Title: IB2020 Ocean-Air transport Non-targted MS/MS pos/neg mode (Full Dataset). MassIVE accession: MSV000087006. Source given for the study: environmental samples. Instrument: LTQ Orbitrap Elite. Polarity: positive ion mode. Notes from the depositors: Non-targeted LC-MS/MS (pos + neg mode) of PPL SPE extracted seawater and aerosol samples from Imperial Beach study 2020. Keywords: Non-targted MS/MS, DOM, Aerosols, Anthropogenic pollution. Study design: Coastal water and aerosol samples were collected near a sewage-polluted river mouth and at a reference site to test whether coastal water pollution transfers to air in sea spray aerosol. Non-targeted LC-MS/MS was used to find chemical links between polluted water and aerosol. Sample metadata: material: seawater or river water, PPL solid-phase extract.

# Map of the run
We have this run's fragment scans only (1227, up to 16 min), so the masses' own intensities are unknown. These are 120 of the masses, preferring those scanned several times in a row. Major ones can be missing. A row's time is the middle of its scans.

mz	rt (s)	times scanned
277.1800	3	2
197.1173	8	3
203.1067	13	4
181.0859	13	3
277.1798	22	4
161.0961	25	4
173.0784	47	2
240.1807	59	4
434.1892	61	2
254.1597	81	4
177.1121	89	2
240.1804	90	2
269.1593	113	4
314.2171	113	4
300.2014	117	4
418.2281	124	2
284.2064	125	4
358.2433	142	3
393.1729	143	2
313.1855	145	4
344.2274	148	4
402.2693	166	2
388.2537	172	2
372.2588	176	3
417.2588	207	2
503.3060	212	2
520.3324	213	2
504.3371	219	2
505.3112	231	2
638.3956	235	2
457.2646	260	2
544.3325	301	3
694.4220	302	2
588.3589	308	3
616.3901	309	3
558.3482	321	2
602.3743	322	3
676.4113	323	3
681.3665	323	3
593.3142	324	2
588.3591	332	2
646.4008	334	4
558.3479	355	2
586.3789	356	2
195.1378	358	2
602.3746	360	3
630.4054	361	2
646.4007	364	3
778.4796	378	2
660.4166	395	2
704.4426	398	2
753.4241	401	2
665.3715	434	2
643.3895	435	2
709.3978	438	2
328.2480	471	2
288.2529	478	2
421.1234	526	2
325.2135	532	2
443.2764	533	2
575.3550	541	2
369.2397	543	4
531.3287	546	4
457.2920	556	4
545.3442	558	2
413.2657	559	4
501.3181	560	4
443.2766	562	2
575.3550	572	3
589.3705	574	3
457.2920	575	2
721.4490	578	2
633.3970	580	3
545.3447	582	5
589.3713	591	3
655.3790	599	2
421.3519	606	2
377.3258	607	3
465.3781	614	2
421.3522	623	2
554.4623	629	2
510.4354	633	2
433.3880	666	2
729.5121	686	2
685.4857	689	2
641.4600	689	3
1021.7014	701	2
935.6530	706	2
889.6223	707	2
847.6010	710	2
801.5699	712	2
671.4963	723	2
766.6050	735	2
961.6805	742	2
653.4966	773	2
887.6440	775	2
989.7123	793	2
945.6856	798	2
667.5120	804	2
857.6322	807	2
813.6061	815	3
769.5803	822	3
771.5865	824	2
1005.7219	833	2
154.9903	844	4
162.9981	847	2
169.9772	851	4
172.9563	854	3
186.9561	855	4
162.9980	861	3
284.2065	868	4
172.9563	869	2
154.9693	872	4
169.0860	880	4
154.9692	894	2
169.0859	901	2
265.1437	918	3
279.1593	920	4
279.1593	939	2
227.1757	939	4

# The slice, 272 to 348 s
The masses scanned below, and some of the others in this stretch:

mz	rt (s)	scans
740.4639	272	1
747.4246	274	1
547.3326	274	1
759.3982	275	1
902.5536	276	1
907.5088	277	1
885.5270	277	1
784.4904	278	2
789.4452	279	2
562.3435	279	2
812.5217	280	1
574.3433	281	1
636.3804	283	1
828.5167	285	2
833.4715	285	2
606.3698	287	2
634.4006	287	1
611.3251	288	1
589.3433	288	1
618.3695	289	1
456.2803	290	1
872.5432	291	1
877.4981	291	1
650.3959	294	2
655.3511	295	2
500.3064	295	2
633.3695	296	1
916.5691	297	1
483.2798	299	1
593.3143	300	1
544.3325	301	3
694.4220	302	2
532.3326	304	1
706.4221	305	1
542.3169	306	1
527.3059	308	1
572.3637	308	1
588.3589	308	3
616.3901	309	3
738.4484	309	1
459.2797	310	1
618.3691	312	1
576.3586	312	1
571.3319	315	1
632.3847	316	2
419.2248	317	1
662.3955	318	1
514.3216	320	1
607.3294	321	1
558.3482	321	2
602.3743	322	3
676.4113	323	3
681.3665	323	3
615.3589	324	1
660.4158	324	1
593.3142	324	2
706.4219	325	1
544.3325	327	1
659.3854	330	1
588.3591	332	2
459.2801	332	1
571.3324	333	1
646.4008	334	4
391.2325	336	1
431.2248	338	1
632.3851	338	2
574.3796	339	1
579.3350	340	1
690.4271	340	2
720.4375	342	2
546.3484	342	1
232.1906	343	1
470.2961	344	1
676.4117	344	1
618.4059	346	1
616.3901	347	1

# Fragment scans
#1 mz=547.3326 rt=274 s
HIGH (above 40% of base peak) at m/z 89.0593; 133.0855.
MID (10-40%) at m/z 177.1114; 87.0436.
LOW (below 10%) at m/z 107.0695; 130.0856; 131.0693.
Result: Likely dodecaethylene glycol, OCCOCCOCCOCCOCCOCCOCCOCCOCCOCCOCCOCCO (C24H50O13, [M+H]+). Class: Organooxygen compounds.
Chance of each structure for C24H50O13 [M+H]+:
  dodecaethylene glycol, OCCOCCOCCOCCOCCOCCOCCOCCOCCOCCOCCOCCO: 0.84
  other: 0.16

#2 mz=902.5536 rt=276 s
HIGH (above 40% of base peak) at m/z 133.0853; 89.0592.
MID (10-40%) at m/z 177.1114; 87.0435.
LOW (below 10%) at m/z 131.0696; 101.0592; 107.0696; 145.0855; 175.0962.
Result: Ion formula probably C39H84NO21+.

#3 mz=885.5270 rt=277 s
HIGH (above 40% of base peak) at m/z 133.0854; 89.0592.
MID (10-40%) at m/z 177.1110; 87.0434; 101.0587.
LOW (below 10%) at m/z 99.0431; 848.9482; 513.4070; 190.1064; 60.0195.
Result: By mass alone: 89.0592 C4H9O2+, 87.0434 C4H7O2+. Possible markers: 89.0592 (polyethylene glycol unit).

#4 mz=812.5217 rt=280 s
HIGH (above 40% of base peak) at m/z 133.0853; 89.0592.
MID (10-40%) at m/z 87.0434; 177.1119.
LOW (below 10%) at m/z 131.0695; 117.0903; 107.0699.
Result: C36H78NO18+; most likely C36H74O18 as [M+NH4]+. No structure assigned. Class: Organooxygen compounds.

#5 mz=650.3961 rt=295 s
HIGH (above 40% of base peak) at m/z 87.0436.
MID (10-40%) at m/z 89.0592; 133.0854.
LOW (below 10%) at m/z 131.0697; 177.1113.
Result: Likely CC(=O)OCCOCCOCCOCCOCCOCCOCCOCCOCCOCCOCCOCCOCCO (C28H56O15, [M+NH4]+). Class: Carboxylic acids and derivatives.
Chance of each structure for C28H56O15 [M+NH4]+:
  CC(=O)OCCOCCOCCOCCOCCOCCOCCOCCOCCOCCOCCOCCOCCO: 0.75
  other: 0.25

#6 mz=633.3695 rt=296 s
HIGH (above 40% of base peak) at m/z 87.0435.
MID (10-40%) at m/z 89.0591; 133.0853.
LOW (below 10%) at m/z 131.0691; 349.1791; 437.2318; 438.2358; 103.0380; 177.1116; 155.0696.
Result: Comes out with scan 5, and together they fit one molecule, C28H56O15, as [M+NH4]+ there and [M+H]+ here. So this ion is probably C28H57O15+.
Chance of each structure for C28H56O15 [M+H]+:
  CC(=O)OCCOCCOCCOCCOCCOCCOCCOCCOCCOCCOCCOCCOCCO: 0.35
  COC(=O)CCOCCOCCOCCOCCOCCOCCOCCOCCOCCOCCOCCOCCO: 0.19
  other: 0.46

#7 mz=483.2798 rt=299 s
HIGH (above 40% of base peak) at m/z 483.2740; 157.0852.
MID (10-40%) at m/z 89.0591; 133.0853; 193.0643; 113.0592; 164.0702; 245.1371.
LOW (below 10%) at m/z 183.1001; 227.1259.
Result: By mass alone: 157.0852 C8H13O3+, 113.0592 C6H9O2+, 89.0591 C4H9O2+. Possible markers: 89.0591 (polyethylene glycol unit).

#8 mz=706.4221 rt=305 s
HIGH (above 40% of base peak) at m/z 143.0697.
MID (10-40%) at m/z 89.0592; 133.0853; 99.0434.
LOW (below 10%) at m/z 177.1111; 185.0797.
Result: C31H64NO16+; most likely C31H60O16 as [M+NH4]+. No structure assigned.
Chance of each structure for C31H60O16 [M+NH4]+:
  C=CC(=O)OCCOCCOCCOCCOCCOCCOCCOCCOCCOCCOCCOCCOCCOCCO: 0.15
  CC(=O)CCC(=O)OCCOCCOCCOCCOCCOCCOCCOCCOCCOCCOCCOCCOCCO (in silico): 0.08
  other: 0.77

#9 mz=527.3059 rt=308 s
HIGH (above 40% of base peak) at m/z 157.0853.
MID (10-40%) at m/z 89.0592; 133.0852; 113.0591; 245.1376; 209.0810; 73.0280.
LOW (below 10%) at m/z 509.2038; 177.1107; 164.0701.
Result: Ion formula probably C24H47O12+.
Chance of each structure for C24H46O12 [M+H]+:
  C#COCCOCCOCCOCCOCCOCCOCCOCCOCCOCCOCCO: 0.25
  O=C(CCCCCCC(=O)OCCOCCOCCOCCO)OCCOCCOCCOCCO: 0.10
  C=C(C)C(=O)OCCOCCOCCOCCOCCOCCOCCOCCOCCOCCO: 0.07
  other: 0.58

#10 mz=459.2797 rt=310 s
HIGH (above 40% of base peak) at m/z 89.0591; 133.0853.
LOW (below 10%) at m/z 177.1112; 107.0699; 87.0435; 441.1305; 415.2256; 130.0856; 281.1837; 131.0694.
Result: Likely decaethylene glycol, OCCOCCOCCOCCOCCOCCOCCOCCOCCOCCO (C20H42O11, [M+H]+). Class: Organooxygen compounds.
Chance of each structure for C20H42O11 [M+H]+:
  decaethylene glycol, OCCOCCOCCOCCOCCOCCOCCOCCOCCOCCO: 0.72
  other: 0.28

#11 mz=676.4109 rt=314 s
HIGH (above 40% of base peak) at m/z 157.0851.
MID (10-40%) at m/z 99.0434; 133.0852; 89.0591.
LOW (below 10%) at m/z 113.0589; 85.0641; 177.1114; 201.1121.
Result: Ion formula probably C30H62NO15+. This ion alone may not settle the call.

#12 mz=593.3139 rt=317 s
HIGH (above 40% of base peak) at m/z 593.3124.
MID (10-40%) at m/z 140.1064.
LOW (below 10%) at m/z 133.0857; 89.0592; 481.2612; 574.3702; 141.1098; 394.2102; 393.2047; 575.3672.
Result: Ion formula probably C26H50NaO13+. This ion alone may not settle the call.

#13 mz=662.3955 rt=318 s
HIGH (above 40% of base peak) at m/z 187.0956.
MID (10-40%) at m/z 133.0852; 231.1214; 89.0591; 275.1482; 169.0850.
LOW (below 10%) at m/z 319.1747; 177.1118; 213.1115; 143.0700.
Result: C29H60NO15+; most likely C29H56O15 as [M+NH4]+. No structure assigned.
Chance of each structure for C29H56O15 [M+NH4]+:
  O=C(O)CCCCCC(=O)OCCOCCOCCOCCOCCOCCOCCOCCOCCOCCOCCO (in silico): 0.06
  O=C(CCCCCC(=O)OCCOCCOCCOCCOCCOCCO)OCCOCCOCCOCCOCCO (in silico): 0.04
  other: 0.90

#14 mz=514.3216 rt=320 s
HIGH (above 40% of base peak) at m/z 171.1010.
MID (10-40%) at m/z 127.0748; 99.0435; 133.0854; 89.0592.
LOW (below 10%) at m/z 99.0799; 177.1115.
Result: C23H48NO11+; most likely C23H44O11 as [M+NH4]+. No structure assigned.

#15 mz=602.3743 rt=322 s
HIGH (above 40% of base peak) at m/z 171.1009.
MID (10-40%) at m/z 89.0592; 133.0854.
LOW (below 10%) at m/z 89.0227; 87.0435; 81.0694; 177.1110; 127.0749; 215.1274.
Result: C27H56NO13+; most likely C27H52O13 as [M+NH4]+. No structure assigned.
Chance of each structure for C27H52O13 [M+NH4]+:
  C#CCOCCOCCOCCOCCOCCOCCOCCOCCOCCOCCOCCOCCO: 0.17
  CC(=O)CCCCC(=O)OCCOCCOCCOCCOCCOCCOCCOCCOCCOCCO (in silico): 0.13
  CC(C)=CC(=O)OCCOCCOCCOCCOCCOCCOCCOCCOCCOCCOCCO: 0.06
  CC=C(C)C(=O)OCCOCCOCCOCCOCCOCCOCCOCCOCCOCCOCCO: 0.05
  other: 0.59

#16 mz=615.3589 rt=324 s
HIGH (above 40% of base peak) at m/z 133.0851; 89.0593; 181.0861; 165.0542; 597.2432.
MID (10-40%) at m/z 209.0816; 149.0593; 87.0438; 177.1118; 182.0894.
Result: Ion formula probably C28H55O14+. The call may need more than this one scan.

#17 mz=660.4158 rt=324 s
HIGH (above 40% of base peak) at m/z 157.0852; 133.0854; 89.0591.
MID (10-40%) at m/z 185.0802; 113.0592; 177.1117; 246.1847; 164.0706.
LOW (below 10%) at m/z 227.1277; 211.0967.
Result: C30H62NO14+; most likely C30H58O14 as [M+NH4]+. No structure assigned.
Chance of each structure for C30H58O14 [M+NH4]+:
  C=C(C)C(=O)OCCOCCOCCOCCOCCOCCOCCOCCOCCOCCOCCOCCOCC: 0.17
  other: 0.83

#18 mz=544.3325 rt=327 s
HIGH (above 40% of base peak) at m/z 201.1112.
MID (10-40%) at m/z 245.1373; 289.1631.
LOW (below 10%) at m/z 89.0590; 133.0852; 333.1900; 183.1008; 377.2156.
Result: Tentatively O=C(CCCCCCC(=O)OCCOCCOCCOCCO)OCCOCCOCCOCCO (C24H46O12, [M+NH4]+). Class: Fatty Acyls.
Chance of each structure for C24H46O12 [M+NH4]+:
  O=C(CCCCCCC(=O)OCCOCCOCCOCCO)OCCOCCOCCOCCO: 0.61
  other: 0.39

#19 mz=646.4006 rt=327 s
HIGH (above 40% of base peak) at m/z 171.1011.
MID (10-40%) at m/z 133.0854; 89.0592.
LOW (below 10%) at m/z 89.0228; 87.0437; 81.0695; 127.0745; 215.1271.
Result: C29H60NO14+; most likely C29H56O14 as [M+NH4]+. No structure assigned.

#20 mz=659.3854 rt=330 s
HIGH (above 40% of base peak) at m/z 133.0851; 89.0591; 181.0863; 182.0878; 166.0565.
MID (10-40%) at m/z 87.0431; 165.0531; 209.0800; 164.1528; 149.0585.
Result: By mass alone: 89.0591 C4H9O2+. Possible markers: 89.0591 (polyethylene glycol unit).

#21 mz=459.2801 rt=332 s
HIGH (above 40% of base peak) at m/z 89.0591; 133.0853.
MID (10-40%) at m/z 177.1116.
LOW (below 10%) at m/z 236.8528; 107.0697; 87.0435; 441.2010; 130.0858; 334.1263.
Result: Likely decaethylene glycol, OCCOCCOCCOCCOCCOCCOCCOCCOCCOCCO (C20H42O11, [M+H]+). Class: Organooxygen compounds.
Chance of each structure for C20H42O11 [M+H]+:
  decaethylene glycol, OCCOCCOCCOCCOCCOCCOCCOCCOCCOCCO: 0.71
  other: 0.29

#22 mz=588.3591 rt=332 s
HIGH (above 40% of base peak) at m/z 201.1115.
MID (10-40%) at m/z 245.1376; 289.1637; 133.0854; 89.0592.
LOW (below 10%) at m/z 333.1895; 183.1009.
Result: C26H54NO13+; most likely C26H50O13 as [M+NH4]+. No structure assigned. Class: Fatty Acyls.
Chance of each structure for C26H50O13 [M+NH4]+:
  O=C(CCCCCCC(=O)OCCOCCOCCOCCOCCO)OCCOCCOCCOCCO (in silico): 0.19
  other: 0.81

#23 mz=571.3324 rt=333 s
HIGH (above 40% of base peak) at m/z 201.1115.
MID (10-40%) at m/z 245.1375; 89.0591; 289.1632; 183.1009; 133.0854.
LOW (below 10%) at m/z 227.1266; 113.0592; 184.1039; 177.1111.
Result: Appears at about the same time as scan 22, and the two masses fit one molecule, C26H50O13, as [M+NH4]+ there and [M+H]+ here. So this ion is probably C26H51O13+.

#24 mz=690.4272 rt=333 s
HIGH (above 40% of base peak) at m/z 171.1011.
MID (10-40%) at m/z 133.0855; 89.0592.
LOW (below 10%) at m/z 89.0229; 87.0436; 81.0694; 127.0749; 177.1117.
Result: Ion formula probably C31H64NO15+. This ion alone may not settle the call.

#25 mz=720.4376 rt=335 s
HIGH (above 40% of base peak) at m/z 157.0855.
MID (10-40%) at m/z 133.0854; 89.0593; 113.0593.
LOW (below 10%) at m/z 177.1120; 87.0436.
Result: By mass alone: 157.0855 C8H13O3+, 113.0593 C6H9O2+, 89.0593 C4H9O2+. Possible markers: 89.0593 (polyethylene glycol unit). Formula candidates: C32H66NO16+, score 0.57. If right, neutral C32H62O16, [M+NH4]+.

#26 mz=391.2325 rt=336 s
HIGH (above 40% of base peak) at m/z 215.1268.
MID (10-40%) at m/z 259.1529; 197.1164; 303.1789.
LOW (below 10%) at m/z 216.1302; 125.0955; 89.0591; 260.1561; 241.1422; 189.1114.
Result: C19H35O8+; most likely C19H34O8 as [M+H]+. No structure assigned.
Chance of each structure for C19H34O8 [M+H]+:
  O=C1CCCCCCCC(=O)OCCOCCOCCOCCOCCO1 (in silico): 0.19
  other: 0.81

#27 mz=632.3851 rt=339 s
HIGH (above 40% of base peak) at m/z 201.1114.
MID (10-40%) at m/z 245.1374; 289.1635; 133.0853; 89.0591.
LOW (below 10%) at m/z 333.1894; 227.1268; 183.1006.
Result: C28H58NO14+; most likely C28H54O14 as [M+NH4]+. No structure assigned.
Chance of each structure for C28H54O14 [M+NH4]+:
  O=C(CCCCCCC(=O)OCCOCCOCCOCCOCCO)OCCOCCOCCOCCOCCO (in silico): 0.13
  O=C(O)CCCCCCC(=O)OCCOCCOCCOCCOCCOCCOCCOCCOCCOCCO (in silico): 0.06
  other: 0.81

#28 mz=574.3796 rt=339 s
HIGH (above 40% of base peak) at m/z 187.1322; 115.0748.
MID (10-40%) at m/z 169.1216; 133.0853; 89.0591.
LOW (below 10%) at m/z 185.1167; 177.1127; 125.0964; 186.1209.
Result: C26H56NO12+; most likely C26H52O12 as [M+NH4]+. No structure assigned. Class: Fatty Acyls.
Chance of each structure for C26H52O12 [M+NH4]+:
  O=C(CCCCCCCO)OCCOCCOCCOCCOCCOCCOCCOCCOCCO (in silico): 0.16
  CCCCCC(O)CC(=O)OCCOCCOCCOCCOCCOCCOCCOCCOCCO (in silico): 0.03
  other: 0.81

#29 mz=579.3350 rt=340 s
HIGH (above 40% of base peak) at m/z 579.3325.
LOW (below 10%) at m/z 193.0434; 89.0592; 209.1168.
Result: Elutes with scan 28, and together they fit one molecule, C26H52O12, as [M+NH4]+ there and [M+Na]+ here. That would make the ion C26H52NaO12+.

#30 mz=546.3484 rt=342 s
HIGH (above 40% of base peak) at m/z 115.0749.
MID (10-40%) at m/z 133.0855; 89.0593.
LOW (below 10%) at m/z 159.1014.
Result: C24H52NO12+; most likely C24H48O12 as [M+NH4]+. No structure assigned.
Chance of each structure for C24H48O12 [M+NH4]+:
  CC(C)C(=O)OCCOCCOCCOCCOCCOCCOCCOCCOCCOCCO: 0.34
  CCCC(=O)OCCOCCOCCOCCOCCOCCOCCOCCOCCOCCO (in silico): 0.09
  C=COCCOCCOCCOCCOCCOCCOCCOCCOCCOCCOCCO: 0.05
  other: 0.52

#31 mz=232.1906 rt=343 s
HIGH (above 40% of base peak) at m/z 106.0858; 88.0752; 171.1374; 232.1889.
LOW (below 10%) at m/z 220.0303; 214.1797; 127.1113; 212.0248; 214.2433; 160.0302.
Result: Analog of Lauryl diethanolamide (CCCCCCCCCCCC(=O)N(CCO)CCO); mass difference -56.0626, -C4H8. Ion C12H26NO3+, neutral C12H25NO3. The link is tentative.

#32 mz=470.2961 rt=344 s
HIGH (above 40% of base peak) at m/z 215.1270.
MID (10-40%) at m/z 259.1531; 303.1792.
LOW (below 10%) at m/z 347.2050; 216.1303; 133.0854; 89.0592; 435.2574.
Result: C21H44NO10+; most likely C21H40O10 as [M+NH4]+. No structure assigned.
Chance of each structure for C21H40O10 [M+NH4]+:
  O=C(O)CCCCCCCC(=O)OCCOCCOCCOCCOCCOCCO (in silico): 0.21
  other: 0.79

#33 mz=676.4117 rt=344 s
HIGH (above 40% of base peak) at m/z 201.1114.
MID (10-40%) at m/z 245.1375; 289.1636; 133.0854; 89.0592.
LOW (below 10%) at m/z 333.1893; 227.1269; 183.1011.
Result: C30H62NO15+; most likely C30H58O15 as [M+NH4]+. No structure assigned.
Chance of each structure for C30H58O15 [M+NH4]+:
  O=C(O)CCCCCCC(=O)OCCOCCOCCOCCOCCOCCOCCOCCOCCOCCOCCO (in silico): 0.21
  other: 0.79

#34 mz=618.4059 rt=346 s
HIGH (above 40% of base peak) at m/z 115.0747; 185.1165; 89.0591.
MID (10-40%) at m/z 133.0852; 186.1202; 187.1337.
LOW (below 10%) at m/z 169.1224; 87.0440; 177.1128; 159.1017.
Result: The ion is C28H60NO13+. Class: Fatty Acyls. A better scan would help confirm this.

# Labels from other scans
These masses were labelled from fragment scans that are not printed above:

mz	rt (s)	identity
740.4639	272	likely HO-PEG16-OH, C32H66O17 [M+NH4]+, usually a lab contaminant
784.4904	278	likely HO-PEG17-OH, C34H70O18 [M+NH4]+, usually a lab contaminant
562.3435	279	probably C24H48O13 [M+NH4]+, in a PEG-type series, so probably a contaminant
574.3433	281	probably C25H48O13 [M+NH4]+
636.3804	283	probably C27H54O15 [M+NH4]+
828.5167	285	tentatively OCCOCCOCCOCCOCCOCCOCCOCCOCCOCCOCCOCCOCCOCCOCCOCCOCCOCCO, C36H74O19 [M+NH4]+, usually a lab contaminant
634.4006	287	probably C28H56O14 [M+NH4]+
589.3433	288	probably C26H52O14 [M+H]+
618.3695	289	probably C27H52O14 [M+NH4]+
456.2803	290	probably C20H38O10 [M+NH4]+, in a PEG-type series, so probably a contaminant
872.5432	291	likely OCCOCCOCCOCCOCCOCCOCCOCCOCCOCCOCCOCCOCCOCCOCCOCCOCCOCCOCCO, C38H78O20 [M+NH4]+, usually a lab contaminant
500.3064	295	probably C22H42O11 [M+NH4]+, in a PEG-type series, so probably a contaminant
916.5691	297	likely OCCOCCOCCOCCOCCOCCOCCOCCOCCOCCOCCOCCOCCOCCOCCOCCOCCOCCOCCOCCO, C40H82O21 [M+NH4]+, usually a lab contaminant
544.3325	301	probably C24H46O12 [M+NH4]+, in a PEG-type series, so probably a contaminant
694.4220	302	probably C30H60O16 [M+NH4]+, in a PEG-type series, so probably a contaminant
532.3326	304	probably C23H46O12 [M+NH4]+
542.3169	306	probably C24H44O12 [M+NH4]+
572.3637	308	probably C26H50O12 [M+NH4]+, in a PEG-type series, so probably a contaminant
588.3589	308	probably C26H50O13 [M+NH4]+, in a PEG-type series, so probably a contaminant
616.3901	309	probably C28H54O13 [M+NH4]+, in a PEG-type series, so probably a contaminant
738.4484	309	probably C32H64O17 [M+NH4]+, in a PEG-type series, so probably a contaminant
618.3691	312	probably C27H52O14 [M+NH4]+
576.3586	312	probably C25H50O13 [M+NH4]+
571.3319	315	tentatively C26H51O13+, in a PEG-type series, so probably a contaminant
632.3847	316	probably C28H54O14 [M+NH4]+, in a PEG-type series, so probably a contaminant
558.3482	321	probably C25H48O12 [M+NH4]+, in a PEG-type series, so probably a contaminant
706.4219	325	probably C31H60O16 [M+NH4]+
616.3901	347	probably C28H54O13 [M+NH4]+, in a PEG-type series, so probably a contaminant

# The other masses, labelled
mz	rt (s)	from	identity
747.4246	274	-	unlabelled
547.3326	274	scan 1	likely dodecaethylene glycol, C24H50O13 [M+H]+, usually a lab contaminant
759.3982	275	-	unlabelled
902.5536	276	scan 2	tentatively C39H84NO21+
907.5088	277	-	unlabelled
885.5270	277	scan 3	unlabelled
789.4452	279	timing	probably [M+Na]+ of the molecule that gives 784.4904 (likely HO-PEG17-OH), usually a lab contaminant
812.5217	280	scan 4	probably C36H74O18 [M+NH4]+
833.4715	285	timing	probably [M+Na]+ of the molecule that gives 828.5167 (C36H74O19), usually a lab contaminant
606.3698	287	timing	probably [M+NH4]+ of the molecule that gives 589.3433 (C26H52O14)
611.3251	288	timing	probably [M+Na]+ of the molecule that gives 589.3433 (C26H52O14)
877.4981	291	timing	probably [M+Na]+ of the molecule that gives 872.5432 (C38H78O20), usually a lab contaminant
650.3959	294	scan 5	likely CC(=O)OCCOCCOCCOCCOCCOCCOCCOCCOCCOCCOCCOCCOCCO, C28H56O15 [M+NH4]+, usually a lab contaminant
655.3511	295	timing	probably [M+Na]+ of the molecule that gives 650.3959 (C28H56O15), usually a lab contaminant
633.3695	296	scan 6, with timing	probably [M+H]+ of the molecule that gives 650.3959 (C28H56O15), usually a lab contaminant
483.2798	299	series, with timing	probably [M+H]+ of the molecule that gives 500.3064 (C22H42O11), in a PEG-type series, so probably a contaminant
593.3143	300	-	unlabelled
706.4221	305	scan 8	probably C31H60O16 [M+NH4]+
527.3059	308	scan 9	tentatively C24H47O12+, in a PEG-type series, so probably a contaminant
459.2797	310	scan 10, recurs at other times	likely decaethylene glycol, C20H42O11 [M+H]+, usually a lab contaminant (perhaps background, or a peak's tail)
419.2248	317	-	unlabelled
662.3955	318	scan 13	probably C29H56O15 [M+NH4]+
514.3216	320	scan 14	probably C23H44O11 [M+NH4]+, in a PEG-type series, so probably a contaminant
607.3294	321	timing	probably [M+Na]+ of the molecule that gives 602.3743 (C27H52O13), in a PEG-type series, so probably a contaminant
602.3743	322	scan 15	probably C27H52O13 [M+NH4]+, in a PEG-type series, so probably a contaminant
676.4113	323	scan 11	tentatively C30H62NO15+, in a PEG-type series, so probably a contaminant
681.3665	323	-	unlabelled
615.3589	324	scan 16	tentatively C28H55O14+, in a PEG-type series, so probably a contaminant
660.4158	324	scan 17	probably C30H58O14 [M+NH4]+, in a PEG-type series, so probably a contaminant
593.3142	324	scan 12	tentatively C26H50NaO13+
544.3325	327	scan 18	tentatively O=C(CCCCCCC(=O)OCCOCCOCCOCCO)OCCOCCOCCOCCO, C24H46O12 [M+NH4]+, usually a lab contaminant
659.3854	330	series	likely a PEG-type polymer or detergent, one of a series with steps of C2H4O
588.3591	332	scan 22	probably C26H50O13 [M+NH4]+, in a PEG-type series, so probably a contaminant
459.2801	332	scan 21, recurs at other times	likely decaethylene glycol, C20H42O11 [M+H]+, usually a lab contaminant (perhaps background, or a peak's tail)
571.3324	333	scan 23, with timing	probably [M+H]+ of the molecule that gives 588.3591 (C26H50O13), in a PEG-type series, so probably a contaminant
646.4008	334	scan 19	probably C29H56O14 [M+NH4]+, in a PEG-type series, so probably a contaminant
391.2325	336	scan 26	probably C19H34O8 [M+H]+
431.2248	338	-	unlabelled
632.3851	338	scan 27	probably C28H54O14 [M+NH4]+, in a PEG-type series, so probably a contaminant
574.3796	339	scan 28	probably C26H52O12 [M+NH4]+
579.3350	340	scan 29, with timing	probably [M+Na]+ of the molecule that gives 574.3796 (C26H52O12)
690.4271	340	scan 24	tentatively C31H64NO15+, in a PEG-type series, so probably a contaminant
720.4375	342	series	likely a PEG-type polymer or detergent, one of a series with steps of C2H4O
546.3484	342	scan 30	probably C24H48O12 [M+NH4]+
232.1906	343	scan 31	C12H26NO3+
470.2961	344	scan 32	probably C21H40O10 [M+NH4]+, in a PEG-type series, so probably a contaminant
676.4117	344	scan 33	probably C30H58O15 [M+NH4]+, in a PEG-type series, so probably a contaminant
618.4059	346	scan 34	probably C28H60NO13+

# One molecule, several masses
- At 278 s, 2 masses probably come from one molecule, likely HO-PEG17-OH (C34H70O18), usually a lab contaminant: 784.4904 [M+NH4]+ and 789.4452 [M+Na]+.
- At 285 s, 2 masses probably come from one molecule, tentatively OCCOCCOCCOCCOCCOCCOCCOCCOCCOCCOCCOCCOCCOCCOCCOCCOCCOCCO (C36H74O19), usually a lab contaminant: 828.5167 [M+NH4]+ and 833.4715 [M+Na]+.
- At 288 s, 3 masses probably come from one molecule, C26H52O14: 589.3433 [M+H]+, 611.3251 [M+Na]+ and 606.3698 [M+NH4]+.
- At 291 s, 2 masses probably come from one molecule, likely OCCOCCOCCOCCOCCOCCOCCOCCOCCOCCOCCOCCOCCOCCOCCOCCOCCOCCOCCO (C38H78O20), usually a lab contaminant: 872.5432 [M+NH4]+ and 877.4981 [M+Na]+.
- At 294 s, 3 masses probably come from one molecule, likely CC(=O)OCCOCCOCCOCCOCCOCCOCCOCCOCCOCCOCCOCCOCCO (C28H56O15), usually a lab contaminant: 650.3959 [M+NH4]+, 633.3695 [M+H]+ and 655.3511 [M+Na]+.
- At 295 s, 2 masses probably come from one molecule, C22H42O11, in a PEG-type series, so probably a contaminant: 500.3064 [M+NH4]+ and 483.2798 [M+H]+.
- At 322 s, 2 masses probably come from one molecule, C27H52O13, in a PEG-type series, so probably a contaminant: 602.3743 [M+NH4]+ and 607.3294 [M+Na]+.
- At 332 s, 2 masses probably come from one molecule, C26H50O13, in a PEG-type series, so probably a contaminant: 588.3591 [M+NH4]+ and 571.3324 [M+H]+.
- At 339 s, 2 masses probably come from one molecule, C26H52O12: 574.3796 [M+NH4]+ and 579.3350 [M+Na]+.